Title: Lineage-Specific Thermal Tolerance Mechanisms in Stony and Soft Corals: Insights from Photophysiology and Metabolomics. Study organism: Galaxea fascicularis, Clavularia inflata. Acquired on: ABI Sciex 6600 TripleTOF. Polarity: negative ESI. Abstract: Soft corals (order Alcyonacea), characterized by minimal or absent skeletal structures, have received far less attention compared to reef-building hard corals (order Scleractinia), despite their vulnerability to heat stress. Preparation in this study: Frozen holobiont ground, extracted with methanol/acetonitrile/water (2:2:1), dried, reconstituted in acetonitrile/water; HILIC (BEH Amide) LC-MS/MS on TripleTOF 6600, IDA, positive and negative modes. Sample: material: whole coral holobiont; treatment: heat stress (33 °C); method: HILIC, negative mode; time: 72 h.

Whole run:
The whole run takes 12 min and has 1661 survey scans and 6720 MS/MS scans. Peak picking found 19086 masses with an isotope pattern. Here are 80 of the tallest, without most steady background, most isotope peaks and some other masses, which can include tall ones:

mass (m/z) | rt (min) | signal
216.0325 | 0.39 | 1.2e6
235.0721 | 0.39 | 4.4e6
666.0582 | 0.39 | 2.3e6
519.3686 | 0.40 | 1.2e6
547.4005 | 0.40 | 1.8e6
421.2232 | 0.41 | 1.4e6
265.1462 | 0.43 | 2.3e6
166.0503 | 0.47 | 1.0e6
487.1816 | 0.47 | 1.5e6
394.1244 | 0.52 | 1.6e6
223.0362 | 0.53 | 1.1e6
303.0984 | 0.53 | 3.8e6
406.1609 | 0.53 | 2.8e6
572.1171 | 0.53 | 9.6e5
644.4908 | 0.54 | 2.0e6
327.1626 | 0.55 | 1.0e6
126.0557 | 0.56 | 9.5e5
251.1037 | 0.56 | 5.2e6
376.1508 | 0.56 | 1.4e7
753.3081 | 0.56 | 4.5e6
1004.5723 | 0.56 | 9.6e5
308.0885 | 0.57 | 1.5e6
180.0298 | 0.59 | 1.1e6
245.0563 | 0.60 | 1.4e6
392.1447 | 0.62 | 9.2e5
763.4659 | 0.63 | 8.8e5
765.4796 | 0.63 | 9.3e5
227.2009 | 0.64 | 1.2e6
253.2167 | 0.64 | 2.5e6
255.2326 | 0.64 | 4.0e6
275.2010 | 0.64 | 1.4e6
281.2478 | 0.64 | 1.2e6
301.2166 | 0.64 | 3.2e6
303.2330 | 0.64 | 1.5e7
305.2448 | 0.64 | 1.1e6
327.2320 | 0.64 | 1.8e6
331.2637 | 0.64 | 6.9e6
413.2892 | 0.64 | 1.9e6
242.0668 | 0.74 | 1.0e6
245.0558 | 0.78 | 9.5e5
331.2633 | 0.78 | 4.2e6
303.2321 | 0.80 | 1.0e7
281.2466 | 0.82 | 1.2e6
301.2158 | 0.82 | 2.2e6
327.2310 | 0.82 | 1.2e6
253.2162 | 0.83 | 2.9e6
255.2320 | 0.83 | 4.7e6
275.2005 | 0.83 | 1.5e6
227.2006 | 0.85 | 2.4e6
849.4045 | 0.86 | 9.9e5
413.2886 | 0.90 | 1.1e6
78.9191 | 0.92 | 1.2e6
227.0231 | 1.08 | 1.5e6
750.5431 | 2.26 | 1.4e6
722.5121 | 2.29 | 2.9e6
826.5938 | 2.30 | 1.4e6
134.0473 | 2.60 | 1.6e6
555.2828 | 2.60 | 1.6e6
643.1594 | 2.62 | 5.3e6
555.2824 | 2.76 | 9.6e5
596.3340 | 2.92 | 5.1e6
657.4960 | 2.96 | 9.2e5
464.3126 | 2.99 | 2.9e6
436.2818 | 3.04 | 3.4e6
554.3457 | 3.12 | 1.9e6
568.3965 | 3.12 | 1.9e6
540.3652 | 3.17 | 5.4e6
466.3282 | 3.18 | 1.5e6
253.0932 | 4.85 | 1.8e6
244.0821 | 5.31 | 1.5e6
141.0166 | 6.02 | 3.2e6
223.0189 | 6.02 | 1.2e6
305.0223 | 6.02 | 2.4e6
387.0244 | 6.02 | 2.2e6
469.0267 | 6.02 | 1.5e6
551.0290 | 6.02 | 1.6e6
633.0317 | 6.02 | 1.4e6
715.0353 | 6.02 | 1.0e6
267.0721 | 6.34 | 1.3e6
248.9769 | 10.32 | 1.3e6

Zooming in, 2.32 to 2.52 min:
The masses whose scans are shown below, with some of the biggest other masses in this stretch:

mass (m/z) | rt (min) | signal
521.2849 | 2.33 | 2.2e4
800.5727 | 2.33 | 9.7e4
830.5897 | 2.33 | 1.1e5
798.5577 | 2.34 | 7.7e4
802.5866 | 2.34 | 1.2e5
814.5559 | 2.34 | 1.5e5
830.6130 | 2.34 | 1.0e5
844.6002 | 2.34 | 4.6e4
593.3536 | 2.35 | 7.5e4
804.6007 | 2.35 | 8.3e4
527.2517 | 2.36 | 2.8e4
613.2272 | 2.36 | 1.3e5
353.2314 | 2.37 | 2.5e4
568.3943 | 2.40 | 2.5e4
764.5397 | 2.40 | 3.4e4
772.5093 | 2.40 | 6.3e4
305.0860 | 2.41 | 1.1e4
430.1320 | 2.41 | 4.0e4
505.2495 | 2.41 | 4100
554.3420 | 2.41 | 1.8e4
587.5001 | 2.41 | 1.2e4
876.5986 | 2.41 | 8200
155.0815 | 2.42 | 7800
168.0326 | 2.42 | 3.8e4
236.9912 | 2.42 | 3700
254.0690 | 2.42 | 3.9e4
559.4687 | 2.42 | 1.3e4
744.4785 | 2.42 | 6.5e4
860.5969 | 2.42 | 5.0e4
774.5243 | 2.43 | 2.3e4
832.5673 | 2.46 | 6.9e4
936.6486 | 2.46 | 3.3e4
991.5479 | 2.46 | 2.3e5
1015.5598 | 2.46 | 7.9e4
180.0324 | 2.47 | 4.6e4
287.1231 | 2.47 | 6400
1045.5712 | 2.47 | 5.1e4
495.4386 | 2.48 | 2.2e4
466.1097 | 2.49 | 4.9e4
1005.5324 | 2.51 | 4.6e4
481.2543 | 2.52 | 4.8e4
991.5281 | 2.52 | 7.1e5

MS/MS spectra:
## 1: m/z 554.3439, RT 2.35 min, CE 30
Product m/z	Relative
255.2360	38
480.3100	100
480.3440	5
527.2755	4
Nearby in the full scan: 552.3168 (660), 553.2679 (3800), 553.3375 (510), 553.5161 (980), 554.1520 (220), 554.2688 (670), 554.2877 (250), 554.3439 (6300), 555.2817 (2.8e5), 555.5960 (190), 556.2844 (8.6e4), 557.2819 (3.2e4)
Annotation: Ion formula probably C26H53NO9P-.
Peaks: 480.3440 C24H51NO6P-; 480.3100 C23H47NO7P-; 255.2360 C16H31O2-

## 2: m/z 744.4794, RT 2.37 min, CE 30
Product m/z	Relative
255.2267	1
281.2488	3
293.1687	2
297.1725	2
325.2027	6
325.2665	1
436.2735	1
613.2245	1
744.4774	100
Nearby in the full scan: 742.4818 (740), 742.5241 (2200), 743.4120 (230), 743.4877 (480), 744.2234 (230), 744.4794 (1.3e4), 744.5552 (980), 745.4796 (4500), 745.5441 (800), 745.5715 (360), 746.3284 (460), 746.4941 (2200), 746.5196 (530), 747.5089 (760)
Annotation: Ion formula probably C39H71NO10P-. A better scan would help confirm this.
Candidates for C39H72NO10P [M-H]-, with the chance of each: CCCCCCCCCCCCCCC=COC(COC(=O)CC=CCC1C(O)CC(O)C1C=CC(O)CCCCC)COP(=O)(O)OCCN 0.27; CCCCCCCCCCCCCCC=COCC(COP(=O)(O)OCCN)OC(=O)CC=CCC1C(O)CC(O)C1C=CC(O)CCCCC 0.06; other 0.67
Peaks: 744.4774 C39H71NO10P- (precursor); 436.2735 C24H38NO6-; 325.2027 C18H29O5-; 297.1725 C16H25O5-; 281.2488 C18H33O2-

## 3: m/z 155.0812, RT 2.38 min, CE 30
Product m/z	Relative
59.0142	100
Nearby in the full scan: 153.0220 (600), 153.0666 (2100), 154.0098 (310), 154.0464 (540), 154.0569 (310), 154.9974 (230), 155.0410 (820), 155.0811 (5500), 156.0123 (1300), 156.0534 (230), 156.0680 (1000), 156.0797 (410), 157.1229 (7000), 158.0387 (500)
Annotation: Ion formula C7H11N2O2-; adduct and structure open.
Peaks: 59.0142 C2H3O2-

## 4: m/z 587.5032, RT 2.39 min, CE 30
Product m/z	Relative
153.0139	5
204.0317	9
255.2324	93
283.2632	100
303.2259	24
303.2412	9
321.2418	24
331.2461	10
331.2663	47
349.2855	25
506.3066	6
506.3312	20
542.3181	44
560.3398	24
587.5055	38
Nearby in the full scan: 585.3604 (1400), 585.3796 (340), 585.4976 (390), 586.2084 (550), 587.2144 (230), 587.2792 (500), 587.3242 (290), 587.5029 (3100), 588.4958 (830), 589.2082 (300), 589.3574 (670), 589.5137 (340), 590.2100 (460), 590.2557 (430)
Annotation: Ion formula probably C38H67O4-.
Peaks: 587.5055 C38H67O4- (precursor); 331.2663 C22H35O2-; 321.2418 C20H33O3-; 283.2632 C18H35O2-; 255.2324 C16H31O2-

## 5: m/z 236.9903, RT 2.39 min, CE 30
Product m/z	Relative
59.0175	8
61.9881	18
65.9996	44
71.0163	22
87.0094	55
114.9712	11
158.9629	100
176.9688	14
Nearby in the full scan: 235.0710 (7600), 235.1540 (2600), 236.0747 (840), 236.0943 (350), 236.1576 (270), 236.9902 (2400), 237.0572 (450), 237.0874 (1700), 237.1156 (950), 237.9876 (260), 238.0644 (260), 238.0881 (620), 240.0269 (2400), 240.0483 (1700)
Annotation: Likely inorganic or metal-containing ion. A better scan would help confirm this. The spectrum may be mixed.

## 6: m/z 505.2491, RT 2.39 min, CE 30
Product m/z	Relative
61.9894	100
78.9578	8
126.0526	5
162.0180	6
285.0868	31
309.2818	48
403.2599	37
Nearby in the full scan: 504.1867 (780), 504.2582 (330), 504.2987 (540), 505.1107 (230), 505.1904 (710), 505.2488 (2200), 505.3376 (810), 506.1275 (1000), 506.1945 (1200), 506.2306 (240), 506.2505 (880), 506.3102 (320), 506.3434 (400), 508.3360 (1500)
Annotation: Ion formula probably C22H43NaO9P-. Likely class: Glycerophospholipids. This ion alone may not settle the call. The spectrum may be mixed.
Peaks: 309.2818 C20H37O2-; 285.0868 C11H19NaO5P-; 78.9578 O3P-

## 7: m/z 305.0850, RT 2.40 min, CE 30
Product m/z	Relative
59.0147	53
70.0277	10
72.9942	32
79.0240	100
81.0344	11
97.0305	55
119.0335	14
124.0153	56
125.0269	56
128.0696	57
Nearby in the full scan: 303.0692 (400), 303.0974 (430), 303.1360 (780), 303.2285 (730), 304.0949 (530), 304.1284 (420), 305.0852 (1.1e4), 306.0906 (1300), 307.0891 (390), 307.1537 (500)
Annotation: Ion formula probably C12H17O9-. A better scan would help confirm this.

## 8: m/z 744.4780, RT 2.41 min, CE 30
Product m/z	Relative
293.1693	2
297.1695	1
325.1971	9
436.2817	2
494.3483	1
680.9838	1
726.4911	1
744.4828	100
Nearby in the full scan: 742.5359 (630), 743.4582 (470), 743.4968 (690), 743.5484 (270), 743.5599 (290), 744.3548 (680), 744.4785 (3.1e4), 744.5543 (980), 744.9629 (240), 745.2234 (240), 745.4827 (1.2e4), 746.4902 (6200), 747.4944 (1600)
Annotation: [M-H]- of C39H72NO10P; a weak lead is CCCCCCCCCCCCCCC=COCC(COP(=O)(O)OCCN)OC(=O)CC=CCC1C(O)CC(O)C1C=CC(O)CCCCC or something close to it. Likely class: Glycerophospholipids.
Candidates for C39H72NO10P [M-H]-, with the chance of each: CCCCCCCCCCCCCCC=COCC(COP(=O)(O)OCCN)OC(=O)CC=CCC1C(O)CC(O)C1C=CC(O)CCCCC 0.40; CCCCCCCCCCCCCCC=COC(COC(=O)CC=CCC1C(O)CC(O)C1C=CC(O)CCCCC)COP(=O)(O)OCCN 0.37; other 0.23
Peaks: 744.4828 C39H71NO10P- (precursor); 494.3483 C28H48NO6-; 436.2817 C21H43NO6P-; 297.1695 C16H25O5-

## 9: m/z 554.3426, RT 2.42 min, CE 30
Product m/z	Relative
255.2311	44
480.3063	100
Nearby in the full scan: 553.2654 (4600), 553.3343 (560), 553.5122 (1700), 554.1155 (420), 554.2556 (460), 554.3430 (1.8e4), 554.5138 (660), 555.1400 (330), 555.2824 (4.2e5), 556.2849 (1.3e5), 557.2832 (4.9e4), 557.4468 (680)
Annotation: Tentatively the lipid LPC 16:0 (C24H50NO7P, [M+CH3COO]-). A better scan would help confirm this.
Peaks: 480.3063 C23H47NO7P-; 255.2311 C16H31O2-

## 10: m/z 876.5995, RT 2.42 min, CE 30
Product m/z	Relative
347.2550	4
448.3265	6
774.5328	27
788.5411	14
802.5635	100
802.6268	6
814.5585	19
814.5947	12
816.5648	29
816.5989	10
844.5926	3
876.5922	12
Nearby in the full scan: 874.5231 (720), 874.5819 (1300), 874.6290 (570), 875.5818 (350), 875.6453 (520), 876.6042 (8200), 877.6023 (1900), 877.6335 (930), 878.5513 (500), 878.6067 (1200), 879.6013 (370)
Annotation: Tentatively the lipid PS 38:1 (C44H84NO10P, [M+CH3COO]-).
Peaks: 876.5922 C46H87NO12P- (precursor); 814.5947 C45H85NO9P-; 814.5585 C44H81NO10P-; 788.5411 C42H79NO10P-

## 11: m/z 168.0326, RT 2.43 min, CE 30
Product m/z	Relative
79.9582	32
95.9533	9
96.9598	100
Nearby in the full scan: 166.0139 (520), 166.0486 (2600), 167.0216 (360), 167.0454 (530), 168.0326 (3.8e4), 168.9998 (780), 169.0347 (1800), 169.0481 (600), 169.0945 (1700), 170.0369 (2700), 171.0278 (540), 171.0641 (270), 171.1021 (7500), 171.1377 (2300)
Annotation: C4H10NO4S-; most likely C4H11NO4S as [M-H]-. No structure assigned.
Candidates for C4H11NO4S [M-H]-, with the chance of each: [2-(dimethylamino)ethoxy]sulfonic acid, CN(C)CCOS(=O)(=O)O 0.18; 2-(ethylamino)ethyl hydrogen sulfate, CCNCCOS(=O)(=O)O 0.07; (2-amino-2-methylpropyl) hydrogen sulfate, CC(C)(N)COS(=O)(=O)O 0.03; other 0.72
Peaks: 96.9598 HO4S-

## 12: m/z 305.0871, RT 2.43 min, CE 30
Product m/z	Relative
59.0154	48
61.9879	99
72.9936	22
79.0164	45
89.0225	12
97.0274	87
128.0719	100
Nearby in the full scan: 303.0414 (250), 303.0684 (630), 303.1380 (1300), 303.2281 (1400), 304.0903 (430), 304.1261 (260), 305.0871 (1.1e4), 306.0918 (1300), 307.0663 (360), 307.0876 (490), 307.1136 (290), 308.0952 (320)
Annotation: Ion formula probably C12H17O9-. A better scan would help confirm this. Some main peaks are unassigned, so the spectrum may be mixed.

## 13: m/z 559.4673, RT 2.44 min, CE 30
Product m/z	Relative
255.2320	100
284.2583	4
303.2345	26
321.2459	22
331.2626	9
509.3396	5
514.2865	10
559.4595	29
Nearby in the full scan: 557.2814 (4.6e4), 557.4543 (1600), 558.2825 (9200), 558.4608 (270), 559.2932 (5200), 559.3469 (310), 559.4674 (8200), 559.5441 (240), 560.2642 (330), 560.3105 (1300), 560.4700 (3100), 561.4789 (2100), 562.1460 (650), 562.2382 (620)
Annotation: C36H63O4-; most likely C36H64O4 as [M-H]-. No structure assigned.
Candidates for C36H64O4 [M-H]-, with the chance of each: 10-hexadecanoyloxyicosa-11,14,17-trienoic acid, CCC=CCC=CCC=CC(CCCCCCCCC(=O)O)OC(=O)CCCCCCCCCCCCCCC 0.22; CCCCCCCCCCCCCCCC(=O)OCC1(C)CCCC2(C)C(CCC(C)CC(=O)O)C(C)=CCC12 (in silico) 0.03; other 0.75
Peaks: 331.2626 C22H35O2-; 321.2459 C20H33O3-; 303.2345 C20H31O2-; 255.2320 C16H31O2-

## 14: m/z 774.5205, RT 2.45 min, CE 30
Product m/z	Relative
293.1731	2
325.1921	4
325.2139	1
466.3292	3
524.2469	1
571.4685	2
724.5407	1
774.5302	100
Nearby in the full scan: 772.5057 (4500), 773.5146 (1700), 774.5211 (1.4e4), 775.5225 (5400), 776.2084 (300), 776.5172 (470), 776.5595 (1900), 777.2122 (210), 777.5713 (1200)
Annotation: C41H75NO10P-; most likely C41H76NO10P as [M-H]-. No structure assigned. The selected precursor is its M+2 isotope peak.

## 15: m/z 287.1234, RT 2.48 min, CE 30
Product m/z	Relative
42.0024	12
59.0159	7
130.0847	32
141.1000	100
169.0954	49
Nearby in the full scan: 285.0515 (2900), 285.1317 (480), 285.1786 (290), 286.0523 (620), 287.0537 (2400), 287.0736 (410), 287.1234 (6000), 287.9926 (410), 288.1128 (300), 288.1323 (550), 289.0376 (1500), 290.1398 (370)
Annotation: Ion formula probably C12H19N2O6-. A better scan would help confirm this. Some main peaks are unassigned, so the spectrum may be mixed.

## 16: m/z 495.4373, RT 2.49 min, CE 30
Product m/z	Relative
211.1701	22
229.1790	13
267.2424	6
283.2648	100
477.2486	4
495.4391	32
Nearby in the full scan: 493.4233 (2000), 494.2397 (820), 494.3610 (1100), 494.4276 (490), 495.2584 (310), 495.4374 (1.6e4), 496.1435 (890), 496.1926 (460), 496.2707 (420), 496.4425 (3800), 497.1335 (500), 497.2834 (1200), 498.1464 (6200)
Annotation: C31H59O4-; most likely C31H60O4 as [M-H]-. No structure assigned. Likely class: Fatty Acyls.
Candidates for C31H60O4 [M-H]-, with the chance of each: 7-octadecanoyloxytridecanoic acid, CCCCCCCCCCCCCCCCCC(=O)OC(CCCCCC)CCCCCC(=O)O 0.48; 3-octadecanoyloxytridecanoic acid, CCCCCCCCCCCCCCCCCC(=O)OC(CCCCCCCCCC)CC(=O)O 0.16; other 0.36
Peaks: 495.4391 C31H59O4- (precursor); 283.2648 C18H35O2-; 229.1790 C13H25O3-; 211.1701 C13H23O2-

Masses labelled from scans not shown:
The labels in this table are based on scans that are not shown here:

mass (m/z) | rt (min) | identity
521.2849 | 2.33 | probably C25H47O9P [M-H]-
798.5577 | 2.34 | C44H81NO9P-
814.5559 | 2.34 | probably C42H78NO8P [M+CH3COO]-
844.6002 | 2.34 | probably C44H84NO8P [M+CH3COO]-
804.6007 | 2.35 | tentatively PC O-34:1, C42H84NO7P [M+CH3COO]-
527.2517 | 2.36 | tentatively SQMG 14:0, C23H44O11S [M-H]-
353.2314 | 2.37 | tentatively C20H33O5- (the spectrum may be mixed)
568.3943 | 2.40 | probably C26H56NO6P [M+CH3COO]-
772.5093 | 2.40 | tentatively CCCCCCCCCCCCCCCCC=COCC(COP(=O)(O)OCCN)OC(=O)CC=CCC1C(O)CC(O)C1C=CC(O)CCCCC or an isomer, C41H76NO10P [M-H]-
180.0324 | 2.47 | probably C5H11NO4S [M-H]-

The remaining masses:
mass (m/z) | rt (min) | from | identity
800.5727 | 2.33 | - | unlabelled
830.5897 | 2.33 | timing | probably [M+HCOO]- of the molecule that gives 844.6002 (C44H84NO8P)
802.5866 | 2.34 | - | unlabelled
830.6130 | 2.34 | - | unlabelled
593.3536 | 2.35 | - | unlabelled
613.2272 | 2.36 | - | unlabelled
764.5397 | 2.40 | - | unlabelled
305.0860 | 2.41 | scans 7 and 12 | tentatively C12H17O9-
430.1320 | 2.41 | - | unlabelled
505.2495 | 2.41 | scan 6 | tentatively C22H43NaO9P- (the spectrum may be mixed)
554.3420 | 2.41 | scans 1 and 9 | tentatively LPC 16:0, C24H50NO7P [M+CH3COO]-
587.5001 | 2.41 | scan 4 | tentatively C38H67O4-
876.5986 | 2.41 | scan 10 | tentatively PS 38:1, C44H84NO10P [M+CH3COO]-
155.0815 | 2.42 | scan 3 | C7H11N2O2-
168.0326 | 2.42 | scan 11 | probably C4H11NO4S [M-H]-
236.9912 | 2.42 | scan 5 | probably an inorganic or metal-containing ion
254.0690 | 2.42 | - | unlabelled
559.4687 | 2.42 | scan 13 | probably C36H64O4 [M-H]-
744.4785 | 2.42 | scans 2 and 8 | tentatively CCCCCCCCCCCCCCC=COCC(COP(=O)(O)OCCN)OC(=O)CC=CCC1C(O)CC(O)C1C=CC(O)CCCCC or an isomer, C39H72NO10P [M-H]-
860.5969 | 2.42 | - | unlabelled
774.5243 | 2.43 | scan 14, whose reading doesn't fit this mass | unlabelled
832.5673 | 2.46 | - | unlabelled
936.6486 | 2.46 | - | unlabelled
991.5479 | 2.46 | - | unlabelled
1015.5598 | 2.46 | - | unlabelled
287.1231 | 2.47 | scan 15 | tentatively C12H19N2O6- (the spectrum may be mixed)
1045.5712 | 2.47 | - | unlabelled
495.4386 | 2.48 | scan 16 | probably C31H60O4 [M-H]-
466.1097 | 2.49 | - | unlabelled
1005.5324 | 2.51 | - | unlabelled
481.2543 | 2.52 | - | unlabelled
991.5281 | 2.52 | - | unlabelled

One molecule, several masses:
- At 2.34 min, 2 masses probably come from one molecule, C44H84NO8P: 844.6002 [M+CH3COO]- and 830.5897 [M+HCOO]-.